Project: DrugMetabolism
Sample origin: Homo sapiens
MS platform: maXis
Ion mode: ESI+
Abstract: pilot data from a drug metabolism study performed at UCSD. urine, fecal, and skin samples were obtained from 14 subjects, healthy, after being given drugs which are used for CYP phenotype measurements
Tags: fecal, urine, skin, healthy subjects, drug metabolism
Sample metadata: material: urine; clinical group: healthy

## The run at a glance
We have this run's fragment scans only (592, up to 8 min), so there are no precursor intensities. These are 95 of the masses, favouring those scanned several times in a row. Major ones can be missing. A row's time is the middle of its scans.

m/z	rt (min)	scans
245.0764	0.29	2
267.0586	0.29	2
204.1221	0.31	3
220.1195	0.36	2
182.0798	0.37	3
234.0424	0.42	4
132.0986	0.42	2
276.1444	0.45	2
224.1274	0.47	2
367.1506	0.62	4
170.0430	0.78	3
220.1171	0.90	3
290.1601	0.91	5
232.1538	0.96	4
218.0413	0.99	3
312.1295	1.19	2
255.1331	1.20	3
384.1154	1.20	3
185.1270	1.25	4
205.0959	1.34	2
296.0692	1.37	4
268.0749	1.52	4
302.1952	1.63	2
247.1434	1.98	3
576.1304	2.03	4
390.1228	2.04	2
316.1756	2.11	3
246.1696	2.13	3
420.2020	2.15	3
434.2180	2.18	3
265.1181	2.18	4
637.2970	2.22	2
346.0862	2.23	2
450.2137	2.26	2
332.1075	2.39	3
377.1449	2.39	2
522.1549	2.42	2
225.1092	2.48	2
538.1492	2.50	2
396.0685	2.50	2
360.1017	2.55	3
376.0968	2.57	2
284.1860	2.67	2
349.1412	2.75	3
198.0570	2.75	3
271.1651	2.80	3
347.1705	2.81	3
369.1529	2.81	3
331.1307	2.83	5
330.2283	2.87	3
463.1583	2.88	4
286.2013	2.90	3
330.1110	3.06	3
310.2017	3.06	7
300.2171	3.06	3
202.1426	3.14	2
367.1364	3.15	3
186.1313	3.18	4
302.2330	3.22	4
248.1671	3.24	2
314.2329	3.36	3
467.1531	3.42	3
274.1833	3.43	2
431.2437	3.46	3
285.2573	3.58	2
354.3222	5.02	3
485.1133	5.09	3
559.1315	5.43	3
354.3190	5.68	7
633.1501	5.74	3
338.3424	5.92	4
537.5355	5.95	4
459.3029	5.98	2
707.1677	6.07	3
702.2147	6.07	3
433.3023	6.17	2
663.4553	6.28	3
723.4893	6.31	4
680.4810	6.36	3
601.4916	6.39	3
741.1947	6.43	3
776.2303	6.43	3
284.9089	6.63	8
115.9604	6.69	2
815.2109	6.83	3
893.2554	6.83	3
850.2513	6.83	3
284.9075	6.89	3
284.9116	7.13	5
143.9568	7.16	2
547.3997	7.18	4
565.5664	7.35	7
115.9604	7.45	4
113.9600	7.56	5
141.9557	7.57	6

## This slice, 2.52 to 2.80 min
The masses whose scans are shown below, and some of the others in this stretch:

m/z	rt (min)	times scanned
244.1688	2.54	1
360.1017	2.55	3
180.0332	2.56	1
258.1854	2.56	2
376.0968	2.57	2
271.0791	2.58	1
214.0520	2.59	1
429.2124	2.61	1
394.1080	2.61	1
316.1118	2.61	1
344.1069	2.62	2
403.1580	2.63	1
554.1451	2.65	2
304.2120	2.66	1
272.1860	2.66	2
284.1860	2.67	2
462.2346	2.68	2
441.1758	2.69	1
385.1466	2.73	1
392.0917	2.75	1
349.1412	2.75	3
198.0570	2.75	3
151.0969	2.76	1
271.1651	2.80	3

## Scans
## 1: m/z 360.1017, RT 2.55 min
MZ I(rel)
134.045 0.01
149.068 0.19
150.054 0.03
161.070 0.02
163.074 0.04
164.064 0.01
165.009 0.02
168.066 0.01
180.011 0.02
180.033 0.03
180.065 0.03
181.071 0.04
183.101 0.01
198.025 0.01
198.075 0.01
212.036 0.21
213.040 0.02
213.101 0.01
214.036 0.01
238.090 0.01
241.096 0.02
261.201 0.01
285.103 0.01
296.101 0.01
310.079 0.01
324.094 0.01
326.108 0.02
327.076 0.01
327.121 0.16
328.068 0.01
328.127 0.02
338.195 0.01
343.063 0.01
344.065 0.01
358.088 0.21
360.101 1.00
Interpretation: [M+H]+ of C17H17N3O4S; best candidate, uncertain: Omeprazole sulfide 5-carboxylic acid, COc1ccc2nc(SCc3ncc(C(=O)O)c(OC)c3C)[nH]c2c1. Confidence 0.63.
Peak formulas, by exact mass:
- 134.045 = C4H8NO4+
- 150.054 = C8H8NO2+
- 161.070 = C9H9N2O+
- 163.074 = C10H11O2+
- 168.066 = C8H10NO3+
- 180.011 = C8H6NO2S+
- 180.033 = C5H10NO4S+
- 180.065 = C9H10NO3+
- 198.075 = C9H12NO4+
- 212.036 = C9H10NO3S+
- 213.101 = C13H13N2O+
- 241.096 = C14H13N2O2+
- 285.103 = C16H17N2OS+
- 328.127 = C17H18N3O4+
- 344.065 = C16H14N3O4S+
- 360.101 = C17H18N3O4S+ precursor
Structure candidates for C17H17N3O4S [M+H]+, most likely first:
- 63% Omeprazole sulfide 5-carboxylic acid, COc1ccc2nc(SCc3ncc(C(=O)O)c(OC)c3C)[nH]c2c1
- 5% COC(=O)c1cnc(CSc2nc3ccc(OC)cc3[nH]2)cc1OC (in silico)
- 3% COC(=O)c1c[nH]c(CSc2nc3ccc(OC)cc3[nH]2)c(C)c1=O (in silico)
- 29% none of these

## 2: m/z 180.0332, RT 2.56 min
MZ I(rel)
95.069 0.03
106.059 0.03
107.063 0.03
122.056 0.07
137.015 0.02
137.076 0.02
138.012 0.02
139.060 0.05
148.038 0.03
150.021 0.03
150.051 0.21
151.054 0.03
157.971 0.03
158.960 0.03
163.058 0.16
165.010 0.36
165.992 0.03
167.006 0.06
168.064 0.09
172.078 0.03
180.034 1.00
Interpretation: Ion formula probably C5H10NO4S+. May be an in-source fragment.

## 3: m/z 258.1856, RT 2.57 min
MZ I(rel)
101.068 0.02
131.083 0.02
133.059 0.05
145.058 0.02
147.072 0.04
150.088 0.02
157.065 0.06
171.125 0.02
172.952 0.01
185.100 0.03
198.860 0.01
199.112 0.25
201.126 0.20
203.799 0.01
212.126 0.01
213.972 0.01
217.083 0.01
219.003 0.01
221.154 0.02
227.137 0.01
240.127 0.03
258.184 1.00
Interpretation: The ion is C17H24NO+. A better scan would help confirm this. Confidence 0.94.
Peak formulas, by exact mass:
- 131.083 = C10H11+
- 157.065 = C11H9O+
- 199.112 = C14H15O+
- 201.126 = C14H17O+
- 258.184 = C17H24NO+ precursor

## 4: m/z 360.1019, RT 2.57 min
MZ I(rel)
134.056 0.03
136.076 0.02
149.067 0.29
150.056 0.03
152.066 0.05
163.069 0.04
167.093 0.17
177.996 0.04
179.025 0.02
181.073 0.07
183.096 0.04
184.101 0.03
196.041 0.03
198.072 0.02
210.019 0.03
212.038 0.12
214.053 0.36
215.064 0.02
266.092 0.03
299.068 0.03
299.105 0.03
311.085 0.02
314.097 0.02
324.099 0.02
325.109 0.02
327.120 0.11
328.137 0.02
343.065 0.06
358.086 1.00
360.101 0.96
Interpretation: Ion C17H18N3O4S+, likely [M+H]+ of C17H17N3O4S; structure open. Confidence 0.92.
Peak formulas, by exact mass:
- 152.066 = C3H10N3O4+
- 212.038 = C9H10NO3S+
- 214.053 = C9H12NO3S+
- 360.101 = C17H18N3O4S+ precursor

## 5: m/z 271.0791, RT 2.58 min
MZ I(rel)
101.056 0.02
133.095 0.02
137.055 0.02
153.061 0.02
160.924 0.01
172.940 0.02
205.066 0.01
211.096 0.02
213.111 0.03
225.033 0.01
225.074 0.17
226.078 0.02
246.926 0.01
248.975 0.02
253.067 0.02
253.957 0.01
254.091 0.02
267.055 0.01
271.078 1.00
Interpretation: The ion is C10H16NaO7+. A better scan would help confirm this.

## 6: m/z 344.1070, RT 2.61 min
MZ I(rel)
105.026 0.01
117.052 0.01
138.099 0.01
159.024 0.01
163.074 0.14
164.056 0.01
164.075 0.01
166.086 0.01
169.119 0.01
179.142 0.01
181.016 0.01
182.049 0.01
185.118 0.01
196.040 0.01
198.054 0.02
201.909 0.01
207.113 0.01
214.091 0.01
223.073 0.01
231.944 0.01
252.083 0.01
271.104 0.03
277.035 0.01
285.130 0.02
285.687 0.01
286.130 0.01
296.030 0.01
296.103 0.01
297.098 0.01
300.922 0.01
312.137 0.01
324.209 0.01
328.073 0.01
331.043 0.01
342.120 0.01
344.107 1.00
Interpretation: [M+H-H2O]+ of C17H19N3O4S; best candidate, uncertain: 5-hydroxyomeprazole, COc1ccc2nc([S+]([O-])Cc3ncc(CO)c(OC)c3C)[nH]c2c1. A better scan would help confirm this. Confidence 0.54.
Peak formulas, by exact mass:
- 159.024 = C10H7S+
- 163.074 = C10H11O2+
- 166.086 = C9H12NO2+
- 198.054 = C12H8NO2+
- 207.113 = C11H15N2O2+
- 252.083 = C16H14NS+
- 271.104 = C15H15N2O3+
- 296.103 = C16H14N3O3+
- 328.073 = C16H14N3O3S+
- 344.107 = C17H18N3O3S+ precursor
Structure candidates for C17H19N3O4S [M+H-H2O]+, most likely first:
- 54% 5-hydroxyomeprazole, COc1ccc2nc([S+]([O-])Cc3ncc(CO)c(OC)c3C)[nH]c2c1
- 3% COc1ccc2nc([S+]([O-])Cc3c(C)c(OC)c(C)c[n+]3[O-])[nH]c2c1
- 43% none of these

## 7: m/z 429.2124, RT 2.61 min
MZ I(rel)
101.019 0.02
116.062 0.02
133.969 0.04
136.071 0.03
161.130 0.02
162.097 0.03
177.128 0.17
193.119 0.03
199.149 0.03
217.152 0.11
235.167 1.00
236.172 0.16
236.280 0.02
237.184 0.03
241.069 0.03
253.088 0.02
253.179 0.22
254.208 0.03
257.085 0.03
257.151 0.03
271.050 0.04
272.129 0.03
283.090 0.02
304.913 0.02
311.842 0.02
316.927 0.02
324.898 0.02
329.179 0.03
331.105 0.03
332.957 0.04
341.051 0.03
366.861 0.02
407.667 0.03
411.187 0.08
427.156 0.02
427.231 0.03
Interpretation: Ion formula probably C21H33O9+. A better scan would help confirm this. Confidence 0.71.
Peak formulas, by exact mass:
- 177.128 = C12H17O+
- 235.167 = C15H23O2+
- 253.179 = C15H25O3+

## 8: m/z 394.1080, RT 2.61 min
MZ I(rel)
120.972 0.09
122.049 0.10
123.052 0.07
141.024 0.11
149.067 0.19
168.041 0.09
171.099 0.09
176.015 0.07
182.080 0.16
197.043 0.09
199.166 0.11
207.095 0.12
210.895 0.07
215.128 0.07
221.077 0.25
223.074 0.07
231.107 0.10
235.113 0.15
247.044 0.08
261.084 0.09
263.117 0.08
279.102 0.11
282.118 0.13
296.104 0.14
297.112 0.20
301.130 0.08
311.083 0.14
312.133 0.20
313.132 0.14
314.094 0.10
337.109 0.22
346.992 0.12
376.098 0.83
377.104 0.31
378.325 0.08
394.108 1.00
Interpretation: Ion formula probably C17H20N3O6S+. This ion alone may not settle the call. Confidence 0.60.
Peak formulas, by exact mass:
- 176.015 = C9H6NOS+
- 182.080 = C9H12NO3+
- 221.077 = C7H13N2O6+
- 235.113 = C14H19OS+
- 261.084 = C13H13N2O4+
- 279.102 = C15H19O3S+
- 312.133 = C17H18N3O3+
- 314.094 = C16H16N3O2S+
- 376.098 = C17H18N3O5S+
- 394.108 = C17H20N3O6S+ precursor

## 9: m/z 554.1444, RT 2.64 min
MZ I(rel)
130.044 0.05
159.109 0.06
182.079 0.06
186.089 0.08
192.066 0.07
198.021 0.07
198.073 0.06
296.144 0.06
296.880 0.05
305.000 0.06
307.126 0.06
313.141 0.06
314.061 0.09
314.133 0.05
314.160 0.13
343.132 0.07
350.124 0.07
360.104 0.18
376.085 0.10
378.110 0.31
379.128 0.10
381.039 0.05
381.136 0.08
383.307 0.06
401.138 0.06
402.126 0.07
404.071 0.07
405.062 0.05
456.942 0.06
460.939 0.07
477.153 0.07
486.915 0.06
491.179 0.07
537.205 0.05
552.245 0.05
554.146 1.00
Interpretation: Ion C23H28N3O11S+, likely [M+H]+ of C23H27N3O11S; structure open. Confidence 0.72. Likely class: Benzimidazoles. A better scan would help confirm this.
Peak formulas, by exact mass:
- 182.079 = C9H12NO3+
- 186.089 = C12H12NO+
- 192.066 = C10H10NO3+
- 198.021 = C8H8NO3S+
- 378.110 = C17H20N3O5S+
- 402.126 = C19H20N3O7+
- 477.153 = C22H25N2O10+
- 554.146 = C23H28N3O11S+ precursor

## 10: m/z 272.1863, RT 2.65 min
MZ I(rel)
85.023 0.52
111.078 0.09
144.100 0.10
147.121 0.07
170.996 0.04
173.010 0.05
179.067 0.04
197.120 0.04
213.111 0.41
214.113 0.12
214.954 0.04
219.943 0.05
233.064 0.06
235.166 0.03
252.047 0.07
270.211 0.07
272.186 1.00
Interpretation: The ion is C14H26NO4+. A better scan would help confirm this.

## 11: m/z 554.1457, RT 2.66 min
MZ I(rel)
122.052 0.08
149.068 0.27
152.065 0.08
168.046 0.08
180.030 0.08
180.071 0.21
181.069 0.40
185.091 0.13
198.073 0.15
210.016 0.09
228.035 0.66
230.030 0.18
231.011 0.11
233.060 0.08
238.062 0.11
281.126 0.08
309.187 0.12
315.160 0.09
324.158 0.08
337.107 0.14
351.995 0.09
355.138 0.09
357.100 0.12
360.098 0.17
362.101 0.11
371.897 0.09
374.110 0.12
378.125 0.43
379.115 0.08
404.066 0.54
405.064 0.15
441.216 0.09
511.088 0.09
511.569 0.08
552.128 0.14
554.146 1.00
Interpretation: Ion C23H28N3O11S+, likely [M+H]+ of C23H27N3O11S; structure open. Confidence 0.71. Likely class: Benzimidazoles. A better scan would help confirm this.
Peak formulas, by exact mass:
- 152.065 = C3H10N3O4+
- 168.046 = C8H10NOS+
- 185.091 = C8H13N2O3+
- 228.035 = C5H10NO9+
- 281.126 = C17H17N2O2+
- 357.100 = C16H21O7S+
- 405.064 = C19H17O8S+
- 554.146 = C23H28N3O11S+ precursor

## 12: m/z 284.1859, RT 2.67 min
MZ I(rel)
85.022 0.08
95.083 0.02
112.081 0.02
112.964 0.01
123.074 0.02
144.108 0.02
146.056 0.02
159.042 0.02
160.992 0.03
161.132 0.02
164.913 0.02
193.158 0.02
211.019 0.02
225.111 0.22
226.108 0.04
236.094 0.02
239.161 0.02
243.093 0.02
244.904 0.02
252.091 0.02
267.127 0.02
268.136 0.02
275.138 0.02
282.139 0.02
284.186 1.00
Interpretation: Ion formula probably C15H26NO4+. A better scan would help confirm this. Confidence 0.78.
Peak formulas, by exact mass:
- 161.132 = C12H17+
- 193.158 = C13H21O+
- 225.111 = C12H17O4+
- 226.108 = C11H16NO4+
- 239.161 = C14H23O3+
- 284.186 = C15H26NO4+ precursor

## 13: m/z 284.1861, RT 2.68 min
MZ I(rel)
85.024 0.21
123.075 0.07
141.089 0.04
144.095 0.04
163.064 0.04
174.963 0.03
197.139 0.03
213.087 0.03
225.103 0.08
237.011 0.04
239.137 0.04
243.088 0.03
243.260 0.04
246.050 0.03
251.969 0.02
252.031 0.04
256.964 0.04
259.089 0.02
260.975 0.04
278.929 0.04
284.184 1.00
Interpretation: Ion formula probably C15H26NO4+. A better scan would help confirm this.

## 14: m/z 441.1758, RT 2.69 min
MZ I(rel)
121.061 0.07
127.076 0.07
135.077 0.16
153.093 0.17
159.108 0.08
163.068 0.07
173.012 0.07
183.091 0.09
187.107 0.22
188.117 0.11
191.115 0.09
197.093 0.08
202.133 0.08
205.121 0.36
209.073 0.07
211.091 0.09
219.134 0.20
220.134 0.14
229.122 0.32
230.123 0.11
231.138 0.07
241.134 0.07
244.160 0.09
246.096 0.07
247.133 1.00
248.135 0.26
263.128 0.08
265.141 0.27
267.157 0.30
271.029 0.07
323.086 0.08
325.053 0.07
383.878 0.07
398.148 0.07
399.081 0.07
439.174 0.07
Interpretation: Ion C21H29O10+, likely [M+H]+ of C21H28O10; structure open. A better scan would help confirm this. Confidence 0.90.
Peak formulas, by exact mass:
- 127.076 = C7H11O2+
- 205.121 = C13H17O2+
- 229.122 = C15H17O2+
- 231.138 = C15H19O2+
- 247.133 = C15H19O3+
- 263.128 = C15H19O4+
- 265.141 = C15H21O4+
- 267.157 = C15H23O4+
- 325.053 = C14H13O9+

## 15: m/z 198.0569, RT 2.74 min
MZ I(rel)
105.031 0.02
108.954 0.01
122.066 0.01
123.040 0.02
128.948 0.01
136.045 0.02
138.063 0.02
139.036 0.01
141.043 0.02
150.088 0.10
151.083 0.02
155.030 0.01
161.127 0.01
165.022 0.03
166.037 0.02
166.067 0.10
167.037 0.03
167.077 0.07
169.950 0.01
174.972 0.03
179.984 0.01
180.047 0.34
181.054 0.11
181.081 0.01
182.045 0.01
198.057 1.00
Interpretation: Ion formula probably C9H12NO2S+. Confidence 0.50.
Peak formulas, by exact mass:
- 180.047 = C9H10NOS+
- 198.057 = C9H12NO2S+ precursor

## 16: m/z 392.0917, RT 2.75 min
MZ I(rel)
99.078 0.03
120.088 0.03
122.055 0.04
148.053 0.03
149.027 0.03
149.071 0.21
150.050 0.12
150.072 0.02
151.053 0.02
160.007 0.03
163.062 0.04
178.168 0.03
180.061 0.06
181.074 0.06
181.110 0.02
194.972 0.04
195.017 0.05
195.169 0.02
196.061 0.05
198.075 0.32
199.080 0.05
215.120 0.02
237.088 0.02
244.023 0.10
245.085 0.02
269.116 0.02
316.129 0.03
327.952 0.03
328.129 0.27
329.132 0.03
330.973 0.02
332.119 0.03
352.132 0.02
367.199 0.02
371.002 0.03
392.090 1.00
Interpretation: Ion C17H18N3O6S+, likely [M+H]+ of C17H17N3O6S; structure open. Confidence 0.88. Likely class: Benzimidazoles.
Peak formulas, by exact mass:
- 148.053 = C4H10N3OS+
- 149.027 = C5H9O3S+
- 149.071 = C8H9N2O+
- 150.050 = C3H8N3O4+
- 160.007 = C5H6NO3S+
- 180.061 = C4H10N3O5+
- 181.074 = C12H9N2+
- 198.075 = C9H12NO4+
- 316.129 = C16H18N3O4+
- 328.129 = C17H18N3O4+
- 392.090 = C17H18N3O6S+ precursor
Structure candidates for C17H17N3O6S [M+H]+, most likely first:
- 17% COc1ccc2nc(S(=O)(=O)Cc3ncc(C(=O)O)c(OC)c3C)[nH]c2c1 (in silico)
- 83% none of these

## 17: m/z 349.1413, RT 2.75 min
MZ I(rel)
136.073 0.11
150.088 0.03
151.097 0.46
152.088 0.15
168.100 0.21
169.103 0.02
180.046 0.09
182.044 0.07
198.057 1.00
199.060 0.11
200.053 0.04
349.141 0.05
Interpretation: Ion formula probably C20H22NaO4+. This ion alone may not settle the call. Much of the strong signal is not assigned to this ion.

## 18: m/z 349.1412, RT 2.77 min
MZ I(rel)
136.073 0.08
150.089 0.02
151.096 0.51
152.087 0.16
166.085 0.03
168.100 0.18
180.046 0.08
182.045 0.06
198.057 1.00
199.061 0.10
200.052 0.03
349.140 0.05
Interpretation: Ion formula probably C20H22NaO4+. This ion alone may not settle the call. Much of the strong signal is not assigned to this ion.

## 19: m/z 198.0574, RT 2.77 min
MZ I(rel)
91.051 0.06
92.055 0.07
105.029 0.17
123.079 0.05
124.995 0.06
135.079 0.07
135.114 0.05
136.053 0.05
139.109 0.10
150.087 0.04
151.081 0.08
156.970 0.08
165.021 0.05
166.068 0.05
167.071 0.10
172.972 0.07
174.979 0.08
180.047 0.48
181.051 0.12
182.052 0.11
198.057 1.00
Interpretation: The ion is C9H12NO2S+. A better scan would help confirm this.

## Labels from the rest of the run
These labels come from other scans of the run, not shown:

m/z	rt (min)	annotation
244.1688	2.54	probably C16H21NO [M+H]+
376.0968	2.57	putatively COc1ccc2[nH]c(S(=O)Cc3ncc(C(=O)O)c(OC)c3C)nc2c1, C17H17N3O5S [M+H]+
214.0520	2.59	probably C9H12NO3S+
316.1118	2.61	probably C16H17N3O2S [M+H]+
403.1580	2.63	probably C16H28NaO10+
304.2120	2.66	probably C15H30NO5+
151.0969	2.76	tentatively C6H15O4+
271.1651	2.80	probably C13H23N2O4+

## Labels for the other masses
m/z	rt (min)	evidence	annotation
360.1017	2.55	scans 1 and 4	tentatively Omeprazole sulfide 5-carboxylic acid, C17H17N3O4S [M+H]+
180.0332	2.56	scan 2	tentatively C5H10NO4S+
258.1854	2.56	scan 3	probably C17H24NO+
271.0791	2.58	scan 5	probably C10H16NaO7+
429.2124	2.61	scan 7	tentatively C21H33O9+
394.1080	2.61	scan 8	tentatively C17H20N3O6S+
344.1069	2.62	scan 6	tentatively 5-hydroxyomeprazole, C17H19N3O4S [M+H-H2O]+
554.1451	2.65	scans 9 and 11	probably C23H27N3O11S [M+H]+
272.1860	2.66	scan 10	probably C14H26NO4+
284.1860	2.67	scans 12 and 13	tentatively C15H26NO4+
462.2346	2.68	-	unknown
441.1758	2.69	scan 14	probably C21H28O10 [M+H]+
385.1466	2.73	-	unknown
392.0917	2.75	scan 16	probably C17H17N3O6S [M+H]+
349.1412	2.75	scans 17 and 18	tentatively C20H22NaO4+ (the spectrum may be mixed)
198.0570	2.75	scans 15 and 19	tentatively C9H12NO2S+